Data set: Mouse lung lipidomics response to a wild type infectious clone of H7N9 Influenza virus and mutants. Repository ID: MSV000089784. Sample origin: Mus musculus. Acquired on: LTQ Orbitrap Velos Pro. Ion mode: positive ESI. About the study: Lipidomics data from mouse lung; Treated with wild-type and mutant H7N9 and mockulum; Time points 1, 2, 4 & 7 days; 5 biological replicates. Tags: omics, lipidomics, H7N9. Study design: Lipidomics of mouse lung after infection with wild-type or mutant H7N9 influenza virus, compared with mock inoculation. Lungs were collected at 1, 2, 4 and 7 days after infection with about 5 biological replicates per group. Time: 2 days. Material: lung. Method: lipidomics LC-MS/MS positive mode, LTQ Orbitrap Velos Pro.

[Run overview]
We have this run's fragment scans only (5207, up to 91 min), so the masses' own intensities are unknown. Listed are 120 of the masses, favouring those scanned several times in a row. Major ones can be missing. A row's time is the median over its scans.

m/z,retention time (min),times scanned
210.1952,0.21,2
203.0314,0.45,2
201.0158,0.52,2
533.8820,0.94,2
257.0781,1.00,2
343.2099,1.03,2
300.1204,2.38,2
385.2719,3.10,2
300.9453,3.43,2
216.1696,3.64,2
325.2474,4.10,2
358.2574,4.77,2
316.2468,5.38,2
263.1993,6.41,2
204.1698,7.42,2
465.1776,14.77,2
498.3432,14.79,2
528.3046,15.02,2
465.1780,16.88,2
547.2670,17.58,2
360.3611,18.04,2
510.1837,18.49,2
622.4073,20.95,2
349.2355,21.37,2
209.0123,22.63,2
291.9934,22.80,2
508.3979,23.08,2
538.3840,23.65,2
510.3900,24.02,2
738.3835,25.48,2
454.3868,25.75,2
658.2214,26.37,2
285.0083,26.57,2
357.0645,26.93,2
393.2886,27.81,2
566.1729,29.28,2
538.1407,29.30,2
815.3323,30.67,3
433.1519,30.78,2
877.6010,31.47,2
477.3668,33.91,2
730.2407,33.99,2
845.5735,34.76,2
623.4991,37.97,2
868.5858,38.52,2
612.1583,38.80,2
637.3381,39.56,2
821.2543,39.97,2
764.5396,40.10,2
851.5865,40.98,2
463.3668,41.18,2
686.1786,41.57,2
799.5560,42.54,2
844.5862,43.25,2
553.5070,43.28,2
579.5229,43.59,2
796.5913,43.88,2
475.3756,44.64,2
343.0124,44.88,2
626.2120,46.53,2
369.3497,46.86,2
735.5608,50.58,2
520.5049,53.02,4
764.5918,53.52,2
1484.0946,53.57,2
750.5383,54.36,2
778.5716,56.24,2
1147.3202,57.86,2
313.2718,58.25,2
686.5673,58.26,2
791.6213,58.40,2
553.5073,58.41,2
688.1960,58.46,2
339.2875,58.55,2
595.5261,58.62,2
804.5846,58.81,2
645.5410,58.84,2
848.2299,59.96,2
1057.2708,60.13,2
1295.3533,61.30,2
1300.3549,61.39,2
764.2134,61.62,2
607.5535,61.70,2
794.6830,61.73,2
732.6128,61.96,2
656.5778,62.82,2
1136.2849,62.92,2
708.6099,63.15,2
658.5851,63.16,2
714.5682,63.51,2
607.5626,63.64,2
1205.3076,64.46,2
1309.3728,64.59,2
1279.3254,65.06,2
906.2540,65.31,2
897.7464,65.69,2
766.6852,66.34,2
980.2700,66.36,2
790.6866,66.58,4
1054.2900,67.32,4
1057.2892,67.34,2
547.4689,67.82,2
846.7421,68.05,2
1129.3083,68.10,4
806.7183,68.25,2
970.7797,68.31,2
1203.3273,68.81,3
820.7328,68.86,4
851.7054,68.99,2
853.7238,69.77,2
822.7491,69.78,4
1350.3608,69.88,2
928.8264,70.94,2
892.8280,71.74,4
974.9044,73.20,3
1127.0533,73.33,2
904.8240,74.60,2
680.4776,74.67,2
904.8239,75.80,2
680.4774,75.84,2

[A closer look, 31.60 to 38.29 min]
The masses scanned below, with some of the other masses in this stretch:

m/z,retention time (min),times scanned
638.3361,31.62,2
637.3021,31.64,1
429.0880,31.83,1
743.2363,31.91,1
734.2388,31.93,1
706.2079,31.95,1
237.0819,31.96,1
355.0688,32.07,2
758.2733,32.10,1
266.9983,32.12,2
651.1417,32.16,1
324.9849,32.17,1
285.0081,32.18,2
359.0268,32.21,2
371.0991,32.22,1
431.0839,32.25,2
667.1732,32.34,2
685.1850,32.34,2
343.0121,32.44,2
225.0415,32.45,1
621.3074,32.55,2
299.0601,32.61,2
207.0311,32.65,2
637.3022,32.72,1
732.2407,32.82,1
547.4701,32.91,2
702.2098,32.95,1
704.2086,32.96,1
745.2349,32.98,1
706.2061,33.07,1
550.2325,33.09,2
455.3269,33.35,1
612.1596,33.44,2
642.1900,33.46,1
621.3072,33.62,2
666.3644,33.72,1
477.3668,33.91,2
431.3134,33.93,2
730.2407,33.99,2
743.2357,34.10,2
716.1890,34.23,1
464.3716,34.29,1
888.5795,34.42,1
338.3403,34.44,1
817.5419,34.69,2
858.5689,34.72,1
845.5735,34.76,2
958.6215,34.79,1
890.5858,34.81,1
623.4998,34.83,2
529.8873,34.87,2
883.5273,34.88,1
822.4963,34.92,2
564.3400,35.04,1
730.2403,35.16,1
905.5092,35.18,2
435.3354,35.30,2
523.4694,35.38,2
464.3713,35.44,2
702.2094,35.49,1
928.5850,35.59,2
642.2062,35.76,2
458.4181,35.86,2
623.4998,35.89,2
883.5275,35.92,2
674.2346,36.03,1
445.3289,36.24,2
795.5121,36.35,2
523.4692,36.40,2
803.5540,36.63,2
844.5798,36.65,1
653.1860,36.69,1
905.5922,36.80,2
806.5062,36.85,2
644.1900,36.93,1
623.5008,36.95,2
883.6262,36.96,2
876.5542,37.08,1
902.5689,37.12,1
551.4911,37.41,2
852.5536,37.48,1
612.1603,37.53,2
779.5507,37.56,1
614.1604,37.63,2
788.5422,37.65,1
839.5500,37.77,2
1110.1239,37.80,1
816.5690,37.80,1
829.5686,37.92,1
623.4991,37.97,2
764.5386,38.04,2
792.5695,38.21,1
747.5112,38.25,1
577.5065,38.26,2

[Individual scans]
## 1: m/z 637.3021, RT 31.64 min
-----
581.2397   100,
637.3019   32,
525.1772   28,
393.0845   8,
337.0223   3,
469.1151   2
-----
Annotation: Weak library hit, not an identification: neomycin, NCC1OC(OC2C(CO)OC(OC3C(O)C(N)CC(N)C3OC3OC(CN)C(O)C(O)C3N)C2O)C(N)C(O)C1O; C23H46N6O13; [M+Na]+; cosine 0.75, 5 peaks. Ranked ion formulas (unconfirmed): C29H49O15+ 0.84. The first would be C29H48O15 as [M+H]+. Assuming C29H49O15+: peaks explained: 581.2397 C25H41O15+, 525.1772 C21H33O15+, 393.0845 C11H21O15+. Precursor loses C4H8 to 581.2397.

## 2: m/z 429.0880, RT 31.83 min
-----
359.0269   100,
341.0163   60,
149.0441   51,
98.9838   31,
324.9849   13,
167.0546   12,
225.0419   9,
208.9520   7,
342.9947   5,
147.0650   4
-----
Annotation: Reads as siloxane background ion. Confidence 0.95.

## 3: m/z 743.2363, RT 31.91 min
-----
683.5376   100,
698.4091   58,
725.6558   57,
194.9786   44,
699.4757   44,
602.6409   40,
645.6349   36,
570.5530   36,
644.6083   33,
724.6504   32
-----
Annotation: Tentative composition C33H43O19+. Much of the strong signal is not assigned to this ion.

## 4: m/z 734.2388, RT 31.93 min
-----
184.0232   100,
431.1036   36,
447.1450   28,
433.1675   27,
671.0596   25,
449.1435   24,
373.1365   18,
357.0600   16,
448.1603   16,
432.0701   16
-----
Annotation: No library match. Ranked ion formulas (unconfirmed): C38H40NO14+ 0.16.

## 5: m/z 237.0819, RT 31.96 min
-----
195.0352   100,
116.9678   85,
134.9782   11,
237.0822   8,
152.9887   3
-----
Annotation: Reads as inorganic or metal-containing ion. Confidence 0.93.

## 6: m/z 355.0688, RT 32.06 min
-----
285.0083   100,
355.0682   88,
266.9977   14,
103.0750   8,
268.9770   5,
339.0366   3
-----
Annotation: Reads as siloxane background ion. Confidence 0.95.

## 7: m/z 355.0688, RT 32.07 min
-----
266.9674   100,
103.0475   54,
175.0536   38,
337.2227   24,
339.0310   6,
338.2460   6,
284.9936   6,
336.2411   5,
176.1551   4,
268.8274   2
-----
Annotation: Reads as siloxane background ion. This scan alone may not settle the call. Confidence 0.93.

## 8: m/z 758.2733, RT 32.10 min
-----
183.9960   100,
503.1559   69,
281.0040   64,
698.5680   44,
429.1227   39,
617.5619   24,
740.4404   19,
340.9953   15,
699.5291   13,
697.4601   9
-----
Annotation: Reads as siloxane background ion. This scan alone may not settle the call. Confidence 0.93.

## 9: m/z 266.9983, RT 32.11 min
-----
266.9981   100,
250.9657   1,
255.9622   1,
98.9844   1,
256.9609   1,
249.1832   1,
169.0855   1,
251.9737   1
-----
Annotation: Reads as inorganic or metal-containing ion. Confidence 0.80.

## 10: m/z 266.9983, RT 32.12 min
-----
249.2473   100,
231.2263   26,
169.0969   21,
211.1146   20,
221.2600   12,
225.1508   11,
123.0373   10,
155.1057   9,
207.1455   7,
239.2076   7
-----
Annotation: Reads as inorganic or metal-containing ion. This scan alone may not settle the call. Confidence 0.78.

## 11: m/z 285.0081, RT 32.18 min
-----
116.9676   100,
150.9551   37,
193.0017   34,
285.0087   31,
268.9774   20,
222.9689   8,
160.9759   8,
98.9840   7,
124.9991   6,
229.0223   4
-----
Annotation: Reads as inorganic or metal-containing ion. Confidence 0.80.

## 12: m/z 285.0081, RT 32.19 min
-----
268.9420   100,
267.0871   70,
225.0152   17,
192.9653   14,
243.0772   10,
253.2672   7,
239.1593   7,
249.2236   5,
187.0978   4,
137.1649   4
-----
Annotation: Reads as inorganic or metal-containing ion. This scan alone may not settle the call. Confidence 0.78.

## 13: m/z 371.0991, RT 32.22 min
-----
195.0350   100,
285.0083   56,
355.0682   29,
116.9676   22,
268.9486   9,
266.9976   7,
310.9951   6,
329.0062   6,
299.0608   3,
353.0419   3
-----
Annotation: Reads as siloxane background ion. Confidence 0.95.

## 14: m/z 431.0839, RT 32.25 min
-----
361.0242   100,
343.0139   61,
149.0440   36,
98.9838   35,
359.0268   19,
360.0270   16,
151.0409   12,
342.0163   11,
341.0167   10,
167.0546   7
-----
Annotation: Reads as metal adduct ion. Confidence 0.54.

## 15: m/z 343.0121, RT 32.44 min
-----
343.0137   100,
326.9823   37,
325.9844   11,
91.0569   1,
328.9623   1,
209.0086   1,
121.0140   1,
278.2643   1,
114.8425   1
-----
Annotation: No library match. Ranked ion formulas (unconfirmed): C9H12N4NaO5S2+ 0.17.

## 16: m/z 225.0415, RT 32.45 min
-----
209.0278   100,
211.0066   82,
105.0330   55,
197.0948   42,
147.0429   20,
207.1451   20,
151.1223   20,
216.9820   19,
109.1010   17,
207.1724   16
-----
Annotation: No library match. No confident formula.

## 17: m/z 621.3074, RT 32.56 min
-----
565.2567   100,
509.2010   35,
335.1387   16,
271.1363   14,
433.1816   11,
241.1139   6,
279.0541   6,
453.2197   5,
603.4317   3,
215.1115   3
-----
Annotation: Composition C33H51O7P2+; not identified further. This scan alone may not settle the call. Much of the strong signal is not assigned to this ion.

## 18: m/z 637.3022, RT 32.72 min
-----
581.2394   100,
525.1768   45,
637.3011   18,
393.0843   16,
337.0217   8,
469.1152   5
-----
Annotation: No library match. Ranked ion formulas (unconfirmed): C29H49O15+ 0.79; C27H50NaO15+ 0.12. The first would be C29H48O15 as [M+H]+. Assuming C29H49O15+: assigned product ions: 581.2394 C25H41O15+, 525.1768 C21H33O15+, 469.1152 C17H25O15+, 393.0843 C11H21O15+. Precursor loses C4H8 to 581.2394.

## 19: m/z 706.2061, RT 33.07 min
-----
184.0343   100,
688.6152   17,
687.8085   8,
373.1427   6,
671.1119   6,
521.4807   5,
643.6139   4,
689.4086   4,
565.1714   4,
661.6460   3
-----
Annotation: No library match. Ranked ion formulas (unconfirmed): C40H36NO9S+ 0.17.

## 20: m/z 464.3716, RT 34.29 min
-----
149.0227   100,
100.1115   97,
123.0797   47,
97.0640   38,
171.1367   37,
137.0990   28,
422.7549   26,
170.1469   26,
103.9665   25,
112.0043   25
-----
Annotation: Tentative composition C28H50NO4+. Confidence 0.90.
Fragment ions:
  m/z 97.0640 C6H9O+
  m/z 100.1115 C6H14N+
  m/z 123.0797 C8H11O+
  m/z 149.0227 C8H5O3+
  m/z 171.1367 C10H19O2+

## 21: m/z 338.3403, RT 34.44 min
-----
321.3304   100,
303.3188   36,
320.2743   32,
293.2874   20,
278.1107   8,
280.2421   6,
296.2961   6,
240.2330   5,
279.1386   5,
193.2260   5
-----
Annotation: Tentative composition C22H44NO+. This scan alone may not settle the call. Much of the strong signal is not assigned to this ion.

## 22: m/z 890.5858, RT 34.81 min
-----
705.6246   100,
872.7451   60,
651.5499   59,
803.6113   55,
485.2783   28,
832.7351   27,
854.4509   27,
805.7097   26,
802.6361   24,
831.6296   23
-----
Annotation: Tentative composition C50H85NO10P+.

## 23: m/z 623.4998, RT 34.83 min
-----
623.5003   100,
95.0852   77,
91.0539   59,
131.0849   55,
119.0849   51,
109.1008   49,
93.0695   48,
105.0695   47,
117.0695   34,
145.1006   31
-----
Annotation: Composition C41H67O4+; not identified further. Confidence 0.98. Likely class: Glycerolipids.
Fragment ions:
  m/z 91.0539 C7H7+
  m/z 93.0695 C7H9+
  m/z 95.0852 C7H11+
  m/z 105.0695 C8H9+
  m/z 109.1008 C8H13+
  m/z 117.0695 C9H9+
  m/z 119.0849 C9H11+
  m/z 131.0849 C10H11+
  m/z 145.1006 C11H13+
  m/z 623.5003 precursor

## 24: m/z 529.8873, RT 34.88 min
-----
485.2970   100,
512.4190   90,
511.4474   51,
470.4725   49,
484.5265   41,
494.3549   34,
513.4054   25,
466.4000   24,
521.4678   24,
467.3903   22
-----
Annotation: Reads as inorganic or metal-containing ion. This scan alone may not settle the call. Confidence 0.78.

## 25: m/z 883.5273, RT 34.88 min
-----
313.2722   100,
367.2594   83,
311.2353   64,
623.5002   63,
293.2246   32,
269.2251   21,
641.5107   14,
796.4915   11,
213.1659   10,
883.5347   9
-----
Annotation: [M+H]+ of PI 38:6, C47H79O13P. Confidence 0.93.
Fragment ions:
  m/z 269.2251 C20H29+
  m/z 293.2246 C22H29+
  m/z 311.2353 C22H31O+
  m/z 313.2722 C19H37O3+
  m/z 367.2594 C18H40O5P+
  m/z 883.5347 precursor

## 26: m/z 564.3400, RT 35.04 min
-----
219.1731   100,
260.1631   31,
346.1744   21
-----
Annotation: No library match. Ranked ion formulas (unconfirmed): C31H51NO6P+ 0.30; C33H46N3O5+ 0.10.

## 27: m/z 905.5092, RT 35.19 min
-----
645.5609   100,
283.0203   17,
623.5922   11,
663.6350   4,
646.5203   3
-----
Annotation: Composition C47H79NaO13P+; not identified further. This scan alone may not settle the call.

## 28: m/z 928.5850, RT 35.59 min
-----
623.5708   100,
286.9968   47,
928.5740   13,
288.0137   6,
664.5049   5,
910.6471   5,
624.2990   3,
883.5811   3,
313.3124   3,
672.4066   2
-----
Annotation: Tentative composition C49H87NO13P+. Confidence 0.52.
Fragment ions:
  m/z 623.5708 C43H75O2+
  m/z 664.5049 C39H71NO5P+

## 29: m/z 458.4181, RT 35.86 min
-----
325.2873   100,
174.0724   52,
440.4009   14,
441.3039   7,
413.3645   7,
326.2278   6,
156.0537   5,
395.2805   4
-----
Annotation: Composition C27H56NO4+; not identified further. This scan alone may not settle the call. Much of the strong signal is not assigned to this ion.

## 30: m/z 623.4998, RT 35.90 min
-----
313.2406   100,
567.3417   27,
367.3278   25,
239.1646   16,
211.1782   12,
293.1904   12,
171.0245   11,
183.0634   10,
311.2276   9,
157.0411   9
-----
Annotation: Composition C41H67O4+; not identified further. This scan alone may not settle the call. Much of the strong signal is not assigned to this ion.

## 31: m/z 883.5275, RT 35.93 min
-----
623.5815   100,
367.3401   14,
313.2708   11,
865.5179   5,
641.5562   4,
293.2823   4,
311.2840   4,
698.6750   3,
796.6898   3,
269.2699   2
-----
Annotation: Composition C47H80O13P+; not identified further. This scan alone may not settle the call.

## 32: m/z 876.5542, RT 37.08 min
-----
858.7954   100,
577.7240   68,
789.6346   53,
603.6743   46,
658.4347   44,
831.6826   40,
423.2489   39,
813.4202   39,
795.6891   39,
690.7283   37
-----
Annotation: Tentative composition C45H83NO13P+. Much of the strong signal is not assigned to this ion.

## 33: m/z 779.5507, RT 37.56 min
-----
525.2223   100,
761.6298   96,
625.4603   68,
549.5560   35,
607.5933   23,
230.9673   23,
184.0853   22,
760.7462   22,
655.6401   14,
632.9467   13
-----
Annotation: Tentative composition C40H80N2O10P+. Much of the strong signal is not assigned to this ion.

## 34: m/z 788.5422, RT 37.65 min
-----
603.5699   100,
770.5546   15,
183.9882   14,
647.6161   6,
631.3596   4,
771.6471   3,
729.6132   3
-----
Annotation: Tentative composition C42H79NO10P+. This scan alone may not settle the call. Confidence 0.58.
Fragment ions:
  m/z 603.5699 C40H75O3+ loss of C2H4NO7P

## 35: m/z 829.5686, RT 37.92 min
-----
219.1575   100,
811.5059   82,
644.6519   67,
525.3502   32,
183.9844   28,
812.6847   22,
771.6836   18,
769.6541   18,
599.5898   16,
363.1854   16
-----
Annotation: Tentative composition C44H82N2O10P+. This scan alone may not settle the call.

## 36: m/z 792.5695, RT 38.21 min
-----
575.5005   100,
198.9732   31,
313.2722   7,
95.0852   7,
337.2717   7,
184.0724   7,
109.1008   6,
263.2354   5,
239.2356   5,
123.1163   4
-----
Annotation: Tentative composition C42H83NO10P+. Confidence 0.62.
Fragment ions:
  m/z 95.0852 C7H11+
  m/z 109.1008 C8H13+
  m/z 184.0724 C5H15NO4P+
  m/z 239.2356 C16H31O+
  m/z 263.2354 C18H31O+
  m/z 313.2722 C19H37O3+
  m/z 337.2717 C21H37O3+
  m/z 575.5005 C37H67O4+

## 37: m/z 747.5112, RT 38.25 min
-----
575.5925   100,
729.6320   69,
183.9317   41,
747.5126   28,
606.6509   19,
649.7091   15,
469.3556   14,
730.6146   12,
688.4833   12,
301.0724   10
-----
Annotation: Tentative composition C40H76O10P+. This scan alone may not settle the call. Much of the strong signal is not assigned to this ion.

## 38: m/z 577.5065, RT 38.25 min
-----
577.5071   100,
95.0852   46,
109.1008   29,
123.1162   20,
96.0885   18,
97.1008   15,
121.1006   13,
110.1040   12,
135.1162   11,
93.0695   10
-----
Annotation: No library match. Ranked ion formulas (unconfirmed): C37H70O2P+ 0.51; C39H65N2O+ 0.48. Small ions: 135.1162 C10H15+, 123.1162 C9H15+, 121.1006 C9H13+, 109.1008 C8H13+, 97.1008 C7H13+, 95.0852 C7H11+, 93.0695 C7H9+.

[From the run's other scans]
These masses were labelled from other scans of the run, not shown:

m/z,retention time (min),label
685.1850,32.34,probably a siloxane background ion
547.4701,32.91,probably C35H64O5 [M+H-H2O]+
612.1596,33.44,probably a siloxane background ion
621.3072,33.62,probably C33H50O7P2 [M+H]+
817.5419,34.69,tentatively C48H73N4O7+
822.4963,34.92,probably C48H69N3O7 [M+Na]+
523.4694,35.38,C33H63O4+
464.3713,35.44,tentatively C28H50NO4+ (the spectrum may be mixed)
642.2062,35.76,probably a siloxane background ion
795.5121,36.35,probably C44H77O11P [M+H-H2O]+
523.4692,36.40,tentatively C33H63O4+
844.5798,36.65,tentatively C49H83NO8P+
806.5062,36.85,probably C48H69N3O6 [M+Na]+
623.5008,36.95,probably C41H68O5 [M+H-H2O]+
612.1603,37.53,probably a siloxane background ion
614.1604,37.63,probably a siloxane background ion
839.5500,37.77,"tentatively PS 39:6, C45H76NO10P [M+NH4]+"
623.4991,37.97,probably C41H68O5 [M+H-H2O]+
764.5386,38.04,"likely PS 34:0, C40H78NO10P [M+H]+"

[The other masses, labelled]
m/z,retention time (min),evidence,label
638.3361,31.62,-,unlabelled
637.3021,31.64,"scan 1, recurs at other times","unlabelled (perhaps background, or a peak's tail)"
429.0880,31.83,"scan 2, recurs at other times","probably a siloxane background ion (perhaps background, or a peak's tail)"
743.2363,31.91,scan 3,tentatively C33H43O19+ (the spectrum may be mixed)
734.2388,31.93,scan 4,unlabelled
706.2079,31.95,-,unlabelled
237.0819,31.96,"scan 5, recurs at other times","probably an inorganic or metal-containing ion (perhaps background, or a peak's tail)"
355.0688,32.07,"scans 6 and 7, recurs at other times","probably a siloxane background ion (perhaps background, or a peak's tail)"
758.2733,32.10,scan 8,probably a siloxane background ion
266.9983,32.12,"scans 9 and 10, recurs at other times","probably an inorganic or metal-containing ion (perhaps background, or a peak's tail)"
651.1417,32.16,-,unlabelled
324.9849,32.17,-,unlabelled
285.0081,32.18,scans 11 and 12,probably an inorganic or metal-containing ion
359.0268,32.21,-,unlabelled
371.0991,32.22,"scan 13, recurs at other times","probably a siloxane background ion (perhaps background, or a peak's tail)"
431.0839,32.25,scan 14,probably a metal adduct ion
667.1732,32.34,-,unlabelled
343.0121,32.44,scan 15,unlabelled
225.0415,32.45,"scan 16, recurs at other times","unlabelled (perhaps background, or a peak's tail)"
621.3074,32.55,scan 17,probably C33H51O7P2+ (the spectrum may be mixed)
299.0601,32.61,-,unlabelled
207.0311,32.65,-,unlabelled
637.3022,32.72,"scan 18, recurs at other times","unlabelled (perhaps background, or a peak's tail)"
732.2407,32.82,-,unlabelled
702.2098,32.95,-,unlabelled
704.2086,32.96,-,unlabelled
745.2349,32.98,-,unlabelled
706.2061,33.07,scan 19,unlabelled
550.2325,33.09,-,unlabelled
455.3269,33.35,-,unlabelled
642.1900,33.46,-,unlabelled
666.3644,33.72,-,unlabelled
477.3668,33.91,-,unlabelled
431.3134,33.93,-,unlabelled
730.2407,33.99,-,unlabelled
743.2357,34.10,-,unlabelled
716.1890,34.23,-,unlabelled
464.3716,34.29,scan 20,tentatively C28H50NO4+
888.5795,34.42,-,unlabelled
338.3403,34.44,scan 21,tentatively C22H44NO+ (the spectrum may be mixed)
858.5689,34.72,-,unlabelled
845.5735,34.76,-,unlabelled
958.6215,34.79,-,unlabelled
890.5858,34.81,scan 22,tentatively C50H85NO10P+
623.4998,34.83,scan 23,C41H67O4+
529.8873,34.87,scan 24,probably an inorganic or metal-containing ion
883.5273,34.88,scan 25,"PI 38:6, C47H79O13P [M+H]+"
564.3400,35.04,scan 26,unlabelled
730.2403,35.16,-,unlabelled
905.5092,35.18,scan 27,probably C47H79NaO13P+
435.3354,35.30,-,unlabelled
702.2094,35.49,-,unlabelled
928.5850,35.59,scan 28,tentatively C49H87NO13P+
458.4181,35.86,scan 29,probably C27H56NO4+ (the spectrum may be mixed)
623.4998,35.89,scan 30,probably C41H67O4+ (the spectrum may be mixed)
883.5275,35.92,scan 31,probably C47H80O13P+
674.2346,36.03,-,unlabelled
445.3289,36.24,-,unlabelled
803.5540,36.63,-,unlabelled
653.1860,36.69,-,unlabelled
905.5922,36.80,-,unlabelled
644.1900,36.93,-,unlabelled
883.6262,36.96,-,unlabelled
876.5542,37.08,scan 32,tentatively C45H83NO13P+ (the spectrum may be mixed)
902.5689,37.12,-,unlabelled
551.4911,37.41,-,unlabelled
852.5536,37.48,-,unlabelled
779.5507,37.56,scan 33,tentatively C40H80N2O10P+ (the spectrum may be mixed)
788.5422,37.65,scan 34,tentatively C42H79NO10P+
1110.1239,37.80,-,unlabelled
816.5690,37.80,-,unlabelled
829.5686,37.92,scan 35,tentatively C44H82N2O10P+
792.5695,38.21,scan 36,tentatively C42H83NO10P+
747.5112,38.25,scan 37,tentatively C40H76O10P+ (the spectrum may be mixed)
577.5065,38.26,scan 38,unlabelled